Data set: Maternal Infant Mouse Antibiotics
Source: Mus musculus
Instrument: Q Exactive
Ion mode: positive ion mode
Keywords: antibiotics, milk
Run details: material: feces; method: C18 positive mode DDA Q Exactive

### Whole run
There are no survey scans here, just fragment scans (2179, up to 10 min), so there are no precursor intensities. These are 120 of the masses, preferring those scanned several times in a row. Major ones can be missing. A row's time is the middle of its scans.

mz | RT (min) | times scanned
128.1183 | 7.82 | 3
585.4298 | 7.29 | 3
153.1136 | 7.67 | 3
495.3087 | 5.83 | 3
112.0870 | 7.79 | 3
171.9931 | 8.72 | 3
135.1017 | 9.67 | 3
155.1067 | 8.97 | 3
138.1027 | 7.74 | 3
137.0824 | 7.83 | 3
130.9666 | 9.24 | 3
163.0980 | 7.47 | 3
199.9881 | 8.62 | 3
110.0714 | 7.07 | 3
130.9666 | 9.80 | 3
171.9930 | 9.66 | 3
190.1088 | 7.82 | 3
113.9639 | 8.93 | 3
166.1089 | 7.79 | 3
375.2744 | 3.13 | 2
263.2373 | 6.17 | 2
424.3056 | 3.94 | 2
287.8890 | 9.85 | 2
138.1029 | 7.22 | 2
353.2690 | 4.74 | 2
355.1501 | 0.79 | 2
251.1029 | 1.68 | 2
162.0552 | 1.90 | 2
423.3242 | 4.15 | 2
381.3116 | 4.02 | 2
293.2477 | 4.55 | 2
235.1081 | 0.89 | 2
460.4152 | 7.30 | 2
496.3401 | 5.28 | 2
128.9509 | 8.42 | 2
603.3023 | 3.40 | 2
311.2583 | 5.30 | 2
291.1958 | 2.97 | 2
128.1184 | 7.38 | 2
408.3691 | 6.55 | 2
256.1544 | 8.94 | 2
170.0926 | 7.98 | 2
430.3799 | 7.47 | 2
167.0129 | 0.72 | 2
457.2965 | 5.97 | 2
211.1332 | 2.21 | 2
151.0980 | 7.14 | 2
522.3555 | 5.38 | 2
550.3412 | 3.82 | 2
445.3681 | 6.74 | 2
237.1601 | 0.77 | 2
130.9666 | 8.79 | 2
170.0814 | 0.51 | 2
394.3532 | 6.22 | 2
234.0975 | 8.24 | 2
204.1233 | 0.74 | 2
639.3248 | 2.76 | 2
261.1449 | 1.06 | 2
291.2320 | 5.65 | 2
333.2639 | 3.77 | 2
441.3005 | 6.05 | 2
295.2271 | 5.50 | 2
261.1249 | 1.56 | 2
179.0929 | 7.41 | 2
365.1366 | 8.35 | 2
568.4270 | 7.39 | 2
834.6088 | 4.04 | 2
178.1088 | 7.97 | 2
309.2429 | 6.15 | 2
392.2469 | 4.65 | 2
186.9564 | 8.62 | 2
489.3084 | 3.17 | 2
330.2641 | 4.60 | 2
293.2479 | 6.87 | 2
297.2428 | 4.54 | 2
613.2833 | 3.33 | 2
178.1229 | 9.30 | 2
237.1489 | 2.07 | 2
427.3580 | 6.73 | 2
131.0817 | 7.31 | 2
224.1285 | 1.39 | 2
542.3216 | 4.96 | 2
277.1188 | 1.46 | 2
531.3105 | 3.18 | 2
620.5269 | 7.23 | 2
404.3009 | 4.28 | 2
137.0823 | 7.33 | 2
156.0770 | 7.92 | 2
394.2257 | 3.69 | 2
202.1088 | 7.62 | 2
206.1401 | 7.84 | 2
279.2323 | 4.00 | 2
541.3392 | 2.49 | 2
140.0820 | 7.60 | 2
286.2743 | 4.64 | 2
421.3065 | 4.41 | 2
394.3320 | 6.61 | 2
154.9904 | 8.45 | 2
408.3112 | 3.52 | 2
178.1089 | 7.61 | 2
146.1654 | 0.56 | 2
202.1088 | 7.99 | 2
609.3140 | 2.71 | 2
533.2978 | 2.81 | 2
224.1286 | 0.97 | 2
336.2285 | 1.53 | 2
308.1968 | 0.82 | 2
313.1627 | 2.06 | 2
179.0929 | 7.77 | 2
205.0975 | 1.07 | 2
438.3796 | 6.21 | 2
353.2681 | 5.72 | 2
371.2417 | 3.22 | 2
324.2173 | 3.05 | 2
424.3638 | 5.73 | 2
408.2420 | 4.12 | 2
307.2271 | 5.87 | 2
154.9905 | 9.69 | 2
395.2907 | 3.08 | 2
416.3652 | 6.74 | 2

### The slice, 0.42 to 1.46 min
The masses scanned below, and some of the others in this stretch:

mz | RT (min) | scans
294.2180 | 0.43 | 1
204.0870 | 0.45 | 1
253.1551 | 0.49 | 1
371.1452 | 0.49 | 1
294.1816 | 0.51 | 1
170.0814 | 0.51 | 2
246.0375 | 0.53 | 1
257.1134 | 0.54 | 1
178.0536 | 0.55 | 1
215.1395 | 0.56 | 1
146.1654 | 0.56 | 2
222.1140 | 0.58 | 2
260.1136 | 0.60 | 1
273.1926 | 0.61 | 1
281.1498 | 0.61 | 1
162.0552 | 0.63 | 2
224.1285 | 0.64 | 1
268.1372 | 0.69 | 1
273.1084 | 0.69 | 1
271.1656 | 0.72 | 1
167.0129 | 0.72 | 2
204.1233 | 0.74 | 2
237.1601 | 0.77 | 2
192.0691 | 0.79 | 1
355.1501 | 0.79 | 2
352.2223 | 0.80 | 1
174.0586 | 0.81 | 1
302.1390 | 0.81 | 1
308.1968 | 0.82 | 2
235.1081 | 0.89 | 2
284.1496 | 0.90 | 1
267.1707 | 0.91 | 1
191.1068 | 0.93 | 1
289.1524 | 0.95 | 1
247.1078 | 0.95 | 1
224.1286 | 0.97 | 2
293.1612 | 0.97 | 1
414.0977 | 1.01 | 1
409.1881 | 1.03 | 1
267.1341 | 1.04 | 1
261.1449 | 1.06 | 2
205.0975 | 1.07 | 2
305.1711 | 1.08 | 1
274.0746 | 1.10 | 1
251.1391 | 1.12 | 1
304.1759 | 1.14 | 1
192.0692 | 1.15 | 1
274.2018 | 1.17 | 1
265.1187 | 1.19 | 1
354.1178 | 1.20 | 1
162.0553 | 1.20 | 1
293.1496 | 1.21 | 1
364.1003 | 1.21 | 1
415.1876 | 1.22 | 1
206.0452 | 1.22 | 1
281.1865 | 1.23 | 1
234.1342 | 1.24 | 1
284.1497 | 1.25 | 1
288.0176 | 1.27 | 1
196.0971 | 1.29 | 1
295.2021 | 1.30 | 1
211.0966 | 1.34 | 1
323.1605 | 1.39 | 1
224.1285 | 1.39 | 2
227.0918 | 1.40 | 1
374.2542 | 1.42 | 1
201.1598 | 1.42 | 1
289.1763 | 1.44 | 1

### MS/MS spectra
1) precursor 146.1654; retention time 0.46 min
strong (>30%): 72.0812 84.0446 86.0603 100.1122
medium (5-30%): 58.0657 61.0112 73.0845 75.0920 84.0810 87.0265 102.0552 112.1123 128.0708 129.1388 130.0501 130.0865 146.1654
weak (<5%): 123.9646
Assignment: [M+H]+ of C7H19N3, probably spermidine, NCCCCNCCCN. Much of the strong signal is not assigned to this ion.

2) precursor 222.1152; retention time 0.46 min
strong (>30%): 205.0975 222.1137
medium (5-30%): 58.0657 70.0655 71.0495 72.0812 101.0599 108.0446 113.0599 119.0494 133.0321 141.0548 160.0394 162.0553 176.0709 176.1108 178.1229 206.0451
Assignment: Ion formula probably C9H18NO5+. The selected precursor is its M+2 isotope peak.

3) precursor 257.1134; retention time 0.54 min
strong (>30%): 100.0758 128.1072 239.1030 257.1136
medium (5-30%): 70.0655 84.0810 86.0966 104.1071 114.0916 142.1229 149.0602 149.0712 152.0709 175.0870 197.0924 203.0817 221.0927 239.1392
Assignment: C11H17N2O5+; most likely C11H16N2O5 as [M+H]+. No structure assigned.
Peak formulas, by exact mass: 70.0655 C4H8N+ (loss of C7H9NO5); 84.0810 C5H10N+ (loss of C6H7NO5); 86.0966 C5H12N+ (loss of C6H5NO5); 100.0758 C5H10NO+ (loss of C6H7NO4); 104.1071 C5H14NO+ (loss of C6H3NO4); 114.0916 C6H12NO+ (loss of C5H5NO4); 128.1072 C7H14NO+ (loss of C4H3NO4); 142.1229 C8H16NO+ (loss of C3HNO4); 149.0602 C9H9O2+ (loss of C2H8N2O3); 149.0712 C8H9N2O+ (loss of C3H8O4); 152.0709 C8H10NO2+ (loss of C3H7NO3); 175.0870 C10H11N2O+; 197.0924 C9H13N2O3+ (loss of C2H4O2); 203.0817 C11H11N2O2+ (loss of 3 H2O); 221.0927 C11H13N2O3+ (loss of 2 H2O); 239.1030 C11H15N2O4+ (loss of H2O); 257.1136 C11H17N2O5+ precursor

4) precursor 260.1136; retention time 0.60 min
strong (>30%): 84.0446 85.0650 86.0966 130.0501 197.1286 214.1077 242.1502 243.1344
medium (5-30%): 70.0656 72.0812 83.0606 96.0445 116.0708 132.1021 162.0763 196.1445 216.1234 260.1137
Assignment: C11H18NO6+; most likely C11H17NO6 as [M+H]+. No structure assigned. Likely class: Carboxylic acids and derivatives.
Peak formulas, by exact mass: 70.0656 C4H8N+ (loss of C7H10O6); 72.0812 C4H10N+ (loss of C7H8O6); 84.0446 C4H6NO+ (loss of C7H12O5); 85.0650 C5H9O+ (loss of C6H9NO5); 86.0966 C5H12N+ (loss of C6H6O6); 96.0445 C5H6NO+ (loss of C6H12O5); 116.0708 C5H10NO2+ (loss of C6H8O4); 130.0501 C5H8NO3+ (loss of C6H10O3); 132.1021 C6H14NO2+ (loss of C5H4O4); 162.0763 C6H12NO4+ (loss of C5H6O2); 214.1077 C10H16NO4+ (loss of CH2O2); 216.1234 C10H18NO4+ (loss of CO2); 260.1137 C11H18NO6+ precursor

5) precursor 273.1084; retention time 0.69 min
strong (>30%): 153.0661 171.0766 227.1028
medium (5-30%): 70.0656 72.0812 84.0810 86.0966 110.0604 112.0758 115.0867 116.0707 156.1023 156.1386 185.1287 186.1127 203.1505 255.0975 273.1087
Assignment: C11H17N2O6+; most likely C11H16N2O6 as [M+H]+. No structure assigned.
Peak formulas, by exact mass: 70.0656 C4H8N+; 72.0812 C4H10N+; 84.0810 C5H10N+ (loss of C6H7NO6); 86.0966 C5H12N+ (loss of C6H5NO6); 110.0604 C6H8NO+ (loss of C5H9NO5); 112.0758 C6H10NO+ (loss of C5H7NO5); 115.0867 C5H11N2O+ (loss of C6H6O5); 116.0707 C5H10NO2+ (loss of C6H7NO4); 153.0661 C7H9N2O2+ (loss of C4H8O4); 156.1023 C8H14NO2+ (loss of C3H3NO4); 171.0766 C7H11N2O3+ (loss of C4H6O3); 185.1287 C9H17N2O2+ (loss of C2O4); 186.1127 C9H16NO3+ (loss of C2HNO3); 227.1028 C10H15N2O4+ (loss of CH2O2); 255.0975 C11H15N2O5+ (loss of H2O); 273.1087 C11H17N2O6+ precursor

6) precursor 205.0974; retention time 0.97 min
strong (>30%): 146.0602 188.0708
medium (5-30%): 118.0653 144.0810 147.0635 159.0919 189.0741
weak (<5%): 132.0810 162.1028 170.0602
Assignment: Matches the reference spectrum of Tryptophan. Formula C11H12N2O2, ion [M+H]+, structure NC(Cc1c[nH]c2ccccc12)C(=O)O. The spectrum does not separate it from O=C(O)CNCc1c[nH]c2ccccc12. (Indoles and derivatives).
Peak formulas, by exact mass: 118.0653 C8H8N+ (loss of C3H5NO2); 132.0810 C9H10N+ (loss of C2H3NO2); 144.0810 C10H10N+ (loss of CH3NO2); 146.0602 C9H8NO+ (loss of C2H5NO); 159.0919 C10H11N2+ (loss of CH2O2); 170.0602 C11H8NO+ (loss of H2O + NH3); 188.0708 C11H10NO2+ (loss of NH3)

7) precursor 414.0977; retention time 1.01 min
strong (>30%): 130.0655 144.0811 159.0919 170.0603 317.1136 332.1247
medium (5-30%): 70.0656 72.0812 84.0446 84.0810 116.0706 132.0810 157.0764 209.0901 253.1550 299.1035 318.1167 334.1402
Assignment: C16H20N3O8S+; most likely C16H19N3O8S as [M+H]+. No structure assigned. Likely class: Carboxylic acids and derivatives.
Chance of each structure for C16H19N3O8S [M+H]+: O=C(O)CCC(NC(=O)C(Cc1c[nH]c2ccccc12)NS(=O)(=O)O)C(=O)O (in silico), p=0.07; NC(Cc1c[nH]c2ccccc12)C(=O)NC(CCC(=O)OS(=O)(=O)O)C(=O)O (in silico), p=0.04; NC(Cc1cn(S(=O)(=O)O)c2ccccc12)C(=O)NC(CCC(=O)O)C(=O)O (in silico), p=0.03; other, p=0.86
Peak formulas, by exact mass: 70.0656 C4H8N+; 72.0812 C4H10N+; 84.0446 C4H6NO+; 84.0810 C5H10N+; 116.0706 C5H10NO2+; 130.0655 C9H8N+; 132.0810 C9H10N+; 144.0811 C10H10N+; 157.0764 C10H9N2+; 159.0919 C10H11N2+; 317.1136 C16H17N2O5+ (loss of H3NO3S); 332.1247 C16H18N3O5+ (loss of H2O3S); 334.1402 C16H20N3O5+ (loss of SO3)

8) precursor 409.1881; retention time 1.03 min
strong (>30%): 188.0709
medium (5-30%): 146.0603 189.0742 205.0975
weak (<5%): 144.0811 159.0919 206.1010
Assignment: Elutes with scan 6, and together they fit one molecule, C11H12N2O2, as [M+H]+ there and [2M+H]+ here. So this ion is probably C22H25N4O4+.
Peak formulas, by exact mass: 146.0603 C9H8NO+; 188.0709 C11H10NO2+; 205.0975 C11H13N2O2+

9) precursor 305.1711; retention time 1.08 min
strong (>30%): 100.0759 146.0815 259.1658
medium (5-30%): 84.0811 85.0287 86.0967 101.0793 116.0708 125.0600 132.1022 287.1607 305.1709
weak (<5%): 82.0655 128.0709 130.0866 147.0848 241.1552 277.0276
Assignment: C13H25N2O6+; most likely C13H24N2O6 as [M+H]+. No structure assigned. Likely class: Carboxylic acids and derivatives.
Peak formulas, by exact mass: 82.0655 C5H8N+; 84.0811 C5H10N+; 85.0287 C4H5O2+; 86.0967 C5H12N+; 100.0759 C5H10NO+; 116.0708 C5H10NO2+ (loss of C8H15NO4); 125.0600 C7H9O2+ (loss of C6H16N2O4); 128.0709 C6H10NO2+ (loss of C7H15NO4); 132.1022 C6H14NO2+ (loss of C7H11NO4); 146.0815 C6H12NO3+ (loss of C7H13NO3); 241.1552 C12H21N2O3+ (loss of CH2O2 + H2O); 259.1658 C12H23N2O4+ (loss of CH2O2); 287.1607 C13H23N2O5+ (loss of H2O); 305.1709 C13H25N2O6+ precursor

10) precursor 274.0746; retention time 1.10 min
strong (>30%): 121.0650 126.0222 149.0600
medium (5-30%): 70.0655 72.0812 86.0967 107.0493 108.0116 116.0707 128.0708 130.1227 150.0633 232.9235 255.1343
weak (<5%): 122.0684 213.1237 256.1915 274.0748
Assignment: C11H16NO5S+; most likely C11H15NO5S as [M+H]+. No structure assigned.
Chance of each structure for C11H15NO5S [M+H]+: O=C(CCc1cccc(O)c1)NCCS(=O)(=O)O (in silico), p=0.19; other, p=0.81
Peak formulas, by exact mass: 70.0655 C4H8N+; 72.0812 C4H10N+; 86.0967 C5H12N+ (loss of C6H4O5S); 107.0493 C7H7O+ (loss of C4H9NO4S); 108.0116 C2H6NO2S+ (loss of C9H10O3); 116.0707 C5H10NO2+ (loss of C6H6O3S); 121.0650 C8H9O+ (loss of C3H7NO4S); 126.0222 C2H8NO3S+ (loss of C9H8O2); 128.0708 C6H10NO2+ (loss of C5H6O3S); 149.0600 C9H9O2+ (loss of C2H7NO3S); 274.0748 C11H16NO5S+ precursor

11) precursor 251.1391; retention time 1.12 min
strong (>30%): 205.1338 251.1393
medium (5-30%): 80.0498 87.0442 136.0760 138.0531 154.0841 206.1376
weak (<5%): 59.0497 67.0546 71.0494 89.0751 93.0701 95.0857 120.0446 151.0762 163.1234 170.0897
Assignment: Ion formula C13H19N2O3+; adduct and structure open. Likely class: Carboxylic acids and derivatives.
Peak formulas, by exact mass: 59.0497 C3H7O+ (loss of C10H12N2O2); 67.0546 C5H7+ (loss of C8H12N2O3); 71.0494 C4H7O+ (loss of C9H12N2O2); 80.0498 C5H6N+ (loss of C8H13NO3); 87.0442 C4H7O2+ (loss of C9H12N2O); 93.0701 C7H9+ (loss of C6H10N2O3); 95.0857 C7H11+ (loss of C6H8N2O3); 120.0446 C7H6NO+ (loss of C6H13NO2); 136.0760 C8H10NO+ (loss of C5H9NO2); 151.0762 C9H11O2+ (loss of C4H8N2O); 163.1234 C10H15N2+ (loss of C3H4O3); 205.1338 C12H17N2O+ (loss of CH2O2); 251.1393 C13H19N2O3+ precursor

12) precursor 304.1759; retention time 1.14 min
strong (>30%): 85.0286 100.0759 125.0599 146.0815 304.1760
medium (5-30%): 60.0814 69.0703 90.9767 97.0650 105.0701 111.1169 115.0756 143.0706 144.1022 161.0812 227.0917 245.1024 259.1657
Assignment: [M+H]+ of CAR 7:1;O2, C14H25NO6 (rule-based lipid annotation).
Peak formulas, by exact mass: 60.0814 C3H10N+; 69.0703 C5H9+; 85.0286 C4H5O2+; 97.0650 C6H9O+; 100.0759 C5H10NO+; 105.0701 C8H9+; 111.1169 C8H15+ (loss of C6H11NO6); 115.0756 C6H11O2+ (loss of C8H15NO4); 125.0599 C7H9O2+ (loss of C7H17NO4); 143.0706 C7H11O3+ (loss of C7H15NO3); 144.1022 C7H14NO2+ (loss of C7H12O4); 146.0815 C6H12NO3+ (loss of C8H14O3); 161.0812 C7H13O4+ (loss of C7H13NO2); 227.0917 C11H15O5+; 245.1024 C11H17O6+ (loss of C3H9N); 304.1760 C14H26NO6+ precursor

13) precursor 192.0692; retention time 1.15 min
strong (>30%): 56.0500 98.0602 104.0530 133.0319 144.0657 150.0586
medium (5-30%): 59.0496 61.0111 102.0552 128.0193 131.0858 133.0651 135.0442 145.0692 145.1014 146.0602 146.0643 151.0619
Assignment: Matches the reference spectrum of N-acetyl-dl-methionine. Formula C7H13NO3S, ion [M+H]+, structure CSCCC(N=C(C)O)C(=O)O. Alternative with the same formula: CCCC(=O)NC(CS)C(=O)O. Compound class: Organic acids and derivatives / Carboxylic acids and derivatives.
Peak formulas, by exact mass: 56.0500 C3H6N+ (loss of C4H8O3S); 61.0111 C2H5S+ (loss of C5H9NO3); 98.0602 C5H8NO+ (loss of C2H6O2S); 102.0552 C4H8NO2+ (loss of C3H6OS); 104.0530 C4H10NS+ (loss of C3H4O3); 133.0319 C5H9O2S+ (loss of C2H5NO); 144.0657 C6H10NO3+ (loss of CH4S); 146.0643 C6H12NOS+ (loss of CH2O2); 150.0586 C5H12NO2S+ (loss of C2H2O)

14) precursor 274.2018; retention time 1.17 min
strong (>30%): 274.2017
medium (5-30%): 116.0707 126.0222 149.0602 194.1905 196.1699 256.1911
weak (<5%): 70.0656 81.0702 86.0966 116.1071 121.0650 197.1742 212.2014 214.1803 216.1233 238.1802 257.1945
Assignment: C14H28NO4+; most likely C14H27NO4 as [M+H]+. No structure assigned.
Chance of each structure for C14H27NO4 [M+H]+: CC1NC(CCCCCC(O)CC(=O)O)CCC1O (in silico), p=0.12; CCCC(O)CC1CCCC(CC(O)CC(=O)O)N1 (in silico), p=0.03; other, p=0.85
Peak formulas, by exact mass: 70.0656 C4H8N+; 81.0702 C6H9+ (loss of C8H19NO4); 86.0966 C5H12N+ (loss of C9H16O4); 116.0707 C5H10NO2+ (loss of C9H18O2); 116.1071 C6H14NO+ (loss of C8H14O3); 121.0650 C8H9O+; 149.0602 C9H9O2+; 194.1905 C13H24N+ (loss of CH4O4); 196.1699 C12H22NO+ (loss of C2H6O3); 212.2014 C13H26NO+ (loss of CH2O3); 214.1803 C12H24NO2+ (loss of C2H4O2); 216.1233 C10H18NO4+ (loss of C4H10); 238.1802 C14H24NO2+ (loss of 2 H2O); 256.1911 C14H26NO3+ (loss of H2O); 274.2017 C14H28NO4+ precursor

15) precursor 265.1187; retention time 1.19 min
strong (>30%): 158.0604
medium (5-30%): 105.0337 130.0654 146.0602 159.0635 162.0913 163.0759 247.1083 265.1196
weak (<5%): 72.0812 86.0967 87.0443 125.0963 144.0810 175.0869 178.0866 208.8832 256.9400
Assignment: Ion formula C13H17N2O4+; adduct and structure open.
Peak formulas, by exact mass: 87.0443 C4H7O2+ (loss of C9H10N2O2); 105.0337 C7H5O+ (loss of C6H12N2O3); 130.0654 C9H8N+ (loss of C4H9NO4); 146.0602 C9H8NO+ (loss of C4H9NO3); 158.0604 C10H8NO+ (loss of C3H9NO3); 162.0913 C10H12NO+ (loss of C3H5NO3); 163.0759 C10H11O2+ (loss of C3H6N2O2); 175.0869 C10H11N2O+ (loss of C3H6O3); 178.0866 C10H12NO2+ (loss of C3H5NO2); 247.1083 C13H15N2O3+ (loss of H2O); 265.1196 C13H17N2O4+ precursor

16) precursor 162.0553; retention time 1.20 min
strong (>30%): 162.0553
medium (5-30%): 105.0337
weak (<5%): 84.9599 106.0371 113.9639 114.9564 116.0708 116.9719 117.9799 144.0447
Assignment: Ion formula C9H8NO2+; adduct and structure open.
Peak formulas, by exact mass: 105.0337 C7H5O+ (loss of C2H3NO); 144.0447 C9H6NO+ (loss of H2O); 162.0553 C9H8NO2+ precursor

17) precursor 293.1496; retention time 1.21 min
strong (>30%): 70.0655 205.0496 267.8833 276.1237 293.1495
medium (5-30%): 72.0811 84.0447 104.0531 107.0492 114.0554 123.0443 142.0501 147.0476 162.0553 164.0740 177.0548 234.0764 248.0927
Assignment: Ion formula probably C15H21N2O4+.
Peak formulas, by exact mass: 70.0655 C4H8N+; 72.0811 C4H10N+; 84.0447 C4H6NO+; 107.0492 C7H7O+ (loss of C8H14N2O3); 114.0554 C5H8NO2+ (loss of C10H13NO2); 123.0443 C7H7O2+ (loss of C8H14N2O2); 142.0501 C6H8NO3+ (loss of C9H13NO); 162.0553 C9H8NO2+ (loss of C6H13NO2); 177.0548 C10H9O3+ (loss of C5H12N2O); 205.0496 C11H9O4+ (loss of C4H12N2); 234.0764 C12H12NO4+ (loss of C3H9N); 248.0927 C13H14NO4+ (loss of C2H7N); 276.1237 C15H18NO4+ (loss of NH3); 293.1495 C15H21N2O4+ precursor

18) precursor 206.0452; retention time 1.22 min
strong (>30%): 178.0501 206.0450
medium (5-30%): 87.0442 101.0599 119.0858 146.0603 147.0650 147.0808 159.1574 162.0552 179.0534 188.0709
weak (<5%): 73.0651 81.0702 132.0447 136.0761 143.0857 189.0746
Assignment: C10H8NO4+; most likely C10H7NO4 as [M+H]+. No structure assigned. Likely class: Quinolines and derivatives.
Chance of each structure for C10H7NO4 [M+H]+: xanthurenic acid, O=C(O)c1cc(O)c2cccc(O)c2n1, p=0.21; 6-hydroxykynurenic acid, O=C(O)c1cc(=O)c2cc(O)ccc2[nH]1, p=0.04; other, p=0.75
Peak formulas, by exact mass: 132.0447 C8H6NO+ (loss of C2H2O3); 162.0552 C9H8NO2+ (loss of CO2); 178.0501 C9H8NO3+ (loss of CO); 206.0450 C10H8NO4+ precursor

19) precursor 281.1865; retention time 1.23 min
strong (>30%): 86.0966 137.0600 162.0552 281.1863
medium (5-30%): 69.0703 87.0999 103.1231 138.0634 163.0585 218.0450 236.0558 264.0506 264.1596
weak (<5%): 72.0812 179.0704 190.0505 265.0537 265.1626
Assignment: C15H25N2O3+; most likely C15H24N2O3 as [M+H]+. No structure assigned. Likely class: Phenols.
Chance of each structure for C15H24N2O3 [M+H]+: COc1cc(CCC(=O)NCCCCCN)ccc1O (in silico), p=0.19; other, p=0.81
Peak formulas, by exact mass: 69.0703 C5H9+; 86.0966 C5H12N+ (loss of C10H13NO3); 103.1231 C5H15N2+ (loss of C10H10O3); 137.0600 C8H9O2+ (loss of C7H16N2O); 179.0704 C10H11O3+ (loss of C5H14N2); 264.1596 C15H22NO3+ (loss of NH3); 281.1863 C15H25N2O3+ precursor

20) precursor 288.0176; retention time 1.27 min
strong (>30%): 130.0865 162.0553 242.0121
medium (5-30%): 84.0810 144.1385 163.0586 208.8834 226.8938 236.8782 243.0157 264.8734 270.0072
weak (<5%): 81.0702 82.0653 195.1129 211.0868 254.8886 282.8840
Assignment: C10H10NO7S+; most likely C10H9NO7S as [M+H]+. No structure assigned.
Peak formulas, by exact mass: 162.0553 C9H8NO2+ (loss of CH2O5S); 242.0121 C9H8NO5S+ (loss of CH2O2); 270.0072 C10H8NO6S+ (loss of H2O)

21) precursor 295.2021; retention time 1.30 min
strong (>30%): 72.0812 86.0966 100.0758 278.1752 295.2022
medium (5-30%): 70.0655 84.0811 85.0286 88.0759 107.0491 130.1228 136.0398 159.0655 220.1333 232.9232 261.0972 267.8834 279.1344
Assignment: Ion formula C16H27N2O3+; adduct and structure open.
Peak formulas, by exact mass: 70.0655 C4H8N+; 72.0812 C4H10N+; 84.0811 C5H10N+; 85.0286 C4H5O2+; 86.0966 C5H12N+; 88.0759 C4H10NO+; 100.0758 C5H10NO+ (loss of C11H17NO2); 107.0491 C7H7O+ (loss of C9H20N2O2); 130.1228 C7H16NO+ (loss of C9H11NO2); 136.0398 C7H6NO2+ (loss of C9H21NO); 220.1333 C13H18NO2+ (loss of C3H9NO); 278.1752 C16H24NO3+ (loss of NH3); 295.2022 C16H27N2O3+ precursor

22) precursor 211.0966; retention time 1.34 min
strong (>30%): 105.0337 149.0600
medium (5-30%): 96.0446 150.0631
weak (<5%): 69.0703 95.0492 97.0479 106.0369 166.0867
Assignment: C11H15O4+; most likely C11H14O4 as [M+H]+. No structure assigned. Likely class: Benzene and substituted derivatives.
Chance of each structure for C11H14O4 [M+H]+: 2-(2-Hydroxyethoxy)ethyl benzoate, O=C(OCCOCCO)c1ccccc1, p=0.56; other, p=0.44
Peak formulas, by exact mass: 105.0337 C7H5O+ (loss of C4H10O3); 149.0600 C9H9O2+ (loss of C2H6O2)

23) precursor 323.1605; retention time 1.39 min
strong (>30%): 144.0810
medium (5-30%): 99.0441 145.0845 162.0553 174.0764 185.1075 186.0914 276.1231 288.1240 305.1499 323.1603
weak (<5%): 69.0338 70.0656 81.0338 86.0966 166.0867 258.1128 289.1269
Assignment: C16H23N2O5+; most likely C16H22N2O5 as [M+H]+. No structure assigned.
Peak formulas, by exact mass: 69.0338 C4H5O+; 81.0338 C5H5O+; 99.0441 C5H7O2+; 144.0810 C10H10N+ (loss of C6H13NO5); 162.0553 C9H8NO2+ (loss of C7H15NO3); 174.0764 C7H12NO4+ (loss of C9H11NO); 185.1075 C12H13N2+ (loss of C4H10O5); 186.0914 C12H12NO+ (loss of C4H11NO4); 276.1231 C15H18NO4+ (loss of CH5NO); 288.1240 C16H18NO4+ (loss of H2O + NH3); 305.1499 C16H21N2O4+ (loss of H2O); 323.1603 C16H23N2O5+ precursor

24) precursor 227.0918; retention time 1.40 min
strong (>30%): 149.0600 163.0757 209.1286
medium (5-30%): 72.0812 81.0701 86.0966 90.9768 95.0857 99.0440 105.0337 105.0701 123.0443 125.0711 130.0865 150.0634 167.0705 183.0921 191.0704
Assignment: C11H15O5+; most likely C11H14O5 as [M+H]+. No structure assigned.
Peak formulas, by exact mass: 81.0701 C6H9+ (loss of C5H6O5); 95.0857 C7H11+ (loss of C4H4O5); 99.0440 C5H7O2+ (loss of C6H8O3); 105.0337 C7H5O+ (loss of C4H10O4); 105.0701 C8H9+ (loss of C3H6O5); 123.0443 C7H7O2+ (loss of C4H8O3); 149.0600 C9H9O2+ (loss of C2H6O3); 163.0757 C10H11O2+ (loss of CH2O2 + H2O); 167.0705 C9H11O3+ (loss of C2H4O2); 191.0704 C11H11O3+ (loss of 2 H2O)

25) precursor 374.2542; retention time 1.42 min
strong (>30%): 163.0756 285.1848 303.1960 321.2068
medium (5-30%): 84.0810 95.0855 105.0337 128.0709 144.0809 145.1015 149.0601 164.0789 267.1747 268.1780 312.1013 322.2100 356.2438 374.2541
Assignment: Best formula C19H35NO6 as [M+H]+; not identified further.
Peak formulas, by exact mass: 84.0810 C5H10N+; 95.0855 C7H11+; 105.0337 C7H5O+; 128.0709 C6H10NO2+; 144.0809 C10H10N+; 145.1015 C11H13+; 149.0601 C9H9O2+; 163.0756 C10H11O2+; 285.1848 C19H25O2+; 303.1960 C19H27O3+; 321.2068 C19H29O4+ (loss of 2 H2O + NH3); 356.2438 C19H34NO5+ (loss of H2O); 374.2541 C19H36NO6+ precursor

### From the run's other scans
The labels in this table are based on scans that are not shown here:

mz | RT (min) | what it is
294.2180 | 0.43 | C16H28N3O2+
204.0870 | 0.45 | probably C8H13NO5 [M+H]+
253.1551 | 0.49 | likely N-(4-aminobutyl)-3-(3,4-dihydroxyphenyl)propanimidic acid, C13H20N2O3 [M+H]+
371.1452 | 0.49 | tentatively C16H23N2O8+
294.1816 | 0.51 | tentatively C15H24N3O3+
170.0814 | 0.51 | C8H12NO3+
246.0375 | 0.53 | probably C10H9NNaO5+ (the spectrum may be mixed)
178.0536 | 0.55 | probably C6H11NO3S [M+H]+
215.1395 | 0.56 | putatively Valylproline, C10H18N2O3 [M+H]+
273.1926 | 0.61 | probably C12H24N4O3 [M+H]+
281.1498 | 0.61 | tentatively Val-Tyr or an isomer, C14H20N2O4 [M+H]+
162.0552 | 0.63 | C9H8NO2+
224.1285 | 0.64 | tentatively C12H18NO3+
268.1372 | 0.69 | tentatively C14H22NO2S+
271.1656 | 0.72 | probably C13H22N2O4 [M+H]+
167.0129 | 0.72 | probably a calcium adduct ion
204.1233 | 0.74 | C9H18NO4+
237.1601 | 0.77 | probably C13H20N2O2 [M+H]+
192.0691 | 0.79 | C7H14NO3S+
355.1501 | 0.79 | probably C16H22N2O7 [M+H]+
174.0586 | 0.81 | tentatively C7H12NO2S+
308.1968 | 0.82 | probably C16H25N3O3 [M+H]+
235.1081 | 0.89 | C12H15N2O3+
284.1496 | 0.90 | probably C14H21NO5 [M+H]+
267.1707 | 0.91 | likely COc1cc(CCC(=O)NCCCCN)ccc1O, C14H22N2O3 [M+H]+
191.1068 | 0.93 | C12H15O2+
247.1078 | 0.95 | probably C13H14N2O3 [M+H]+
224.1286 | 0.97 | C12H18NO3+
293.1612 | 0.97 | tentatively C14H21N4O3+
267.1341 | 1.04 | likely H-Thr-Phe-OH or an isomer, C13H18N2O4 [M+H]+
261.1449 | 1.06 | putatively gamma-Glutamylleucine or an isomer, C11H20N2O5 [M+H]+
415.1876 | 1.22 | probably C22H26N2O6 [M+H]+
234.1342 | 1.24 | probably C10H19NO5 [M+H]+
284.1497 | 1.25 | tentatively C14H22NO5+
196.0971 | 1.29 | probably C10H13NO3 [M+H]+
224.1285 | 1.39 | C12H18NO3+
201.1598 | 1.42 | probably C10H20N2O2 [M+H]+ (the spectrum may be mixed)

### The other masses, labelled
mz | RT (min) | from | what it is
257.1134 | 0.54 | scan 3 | probably C11H16N2O5 [M+H]+
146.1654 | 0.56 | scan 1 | likely spermidine, C7H19N3 [M+H]+ (the spectrum may be mixed)
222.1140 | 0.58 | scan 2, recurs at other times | perhaps an isotope peak of C9H18NO5+ (perhaps background, or a peak's tail)
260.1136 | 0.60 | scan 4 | probably C11H17NO6 [M+H]+
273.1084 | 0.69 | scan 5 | probably C11H16N2O6 [M+H]+
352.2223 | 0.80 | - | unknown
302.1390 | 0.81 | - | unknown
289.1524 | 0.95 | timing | probably [M+Na]+ of the molecule that gives 267.1707 (likely COc1cc(CCC(=O)NCCCCN)ccc1O)
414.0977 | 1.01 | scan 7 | probably C16H19N3O8S [M+H]+
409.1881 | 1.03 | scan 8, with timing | probably [2M+H]+ of the molecule that gives 205.0975 (putatively Tryptophan or an isomer)
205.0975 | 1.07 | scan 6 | putatively Tryptophan or an isomer, C11H12N2O2 [M+H]+
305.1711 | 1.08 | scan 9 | probably C13H24N2O6 [M+H]+
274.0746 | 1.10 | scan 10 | probably C11H15NO5S [M+H]+
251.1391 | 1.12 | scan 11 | C13H19N2O3+
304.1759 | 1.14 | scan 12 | CAR 7:1;O2, C14H25NO6 [M+H]+
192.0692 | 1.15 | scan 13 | putatively N-acetyl-dl-methionine or an isomer, C7H13NO3S [M+H]+
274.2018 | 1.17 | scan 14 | probably C14H27NO4 [M+H]+
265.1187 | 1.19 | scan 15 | C13H17N2O4+
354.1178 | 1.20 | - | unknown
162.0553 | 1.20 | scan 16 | C9H8NO2+
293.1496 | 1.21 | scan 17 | tentatively C15H21N2O4+
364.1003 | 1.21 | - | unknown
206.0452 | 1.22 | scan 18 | probably C10H7NO4 [M+H]+
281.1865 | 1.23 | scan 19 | probably C15H24N2O3 [M+H]+
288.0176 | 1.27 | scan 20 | probably C10H9NO7S [M+H]+
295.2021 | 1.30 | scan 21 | C16H27N2O3+
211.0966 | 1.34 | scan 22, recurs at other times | probably C11H14O4 [M+H]+ (perhaps background, or a peak's tail)
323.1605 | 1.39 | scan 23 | probably C16H22N2O5 [M+H]+
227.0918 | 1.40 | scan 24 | probably C11H14O5 [M+H]+
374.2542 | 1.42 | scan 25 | probably C19H35NO6 [M+H]+
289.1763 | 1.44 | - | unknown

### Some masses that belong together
- At 0.91 min, 2 masses probably come from one molecule, likely COc1cc(CCC(=O)NCCCCN)ccc1O (C14H22N2O3): 267.1707 [M+H]+ and 289.1524 [M+Na]+.
- At 1.07 min, 2 masses probably come from one molecule, putatively Tryptophan or an isomer (C11H12N2O2): 205.0975 [M+H]+ and 409.1881 [2M+H]+.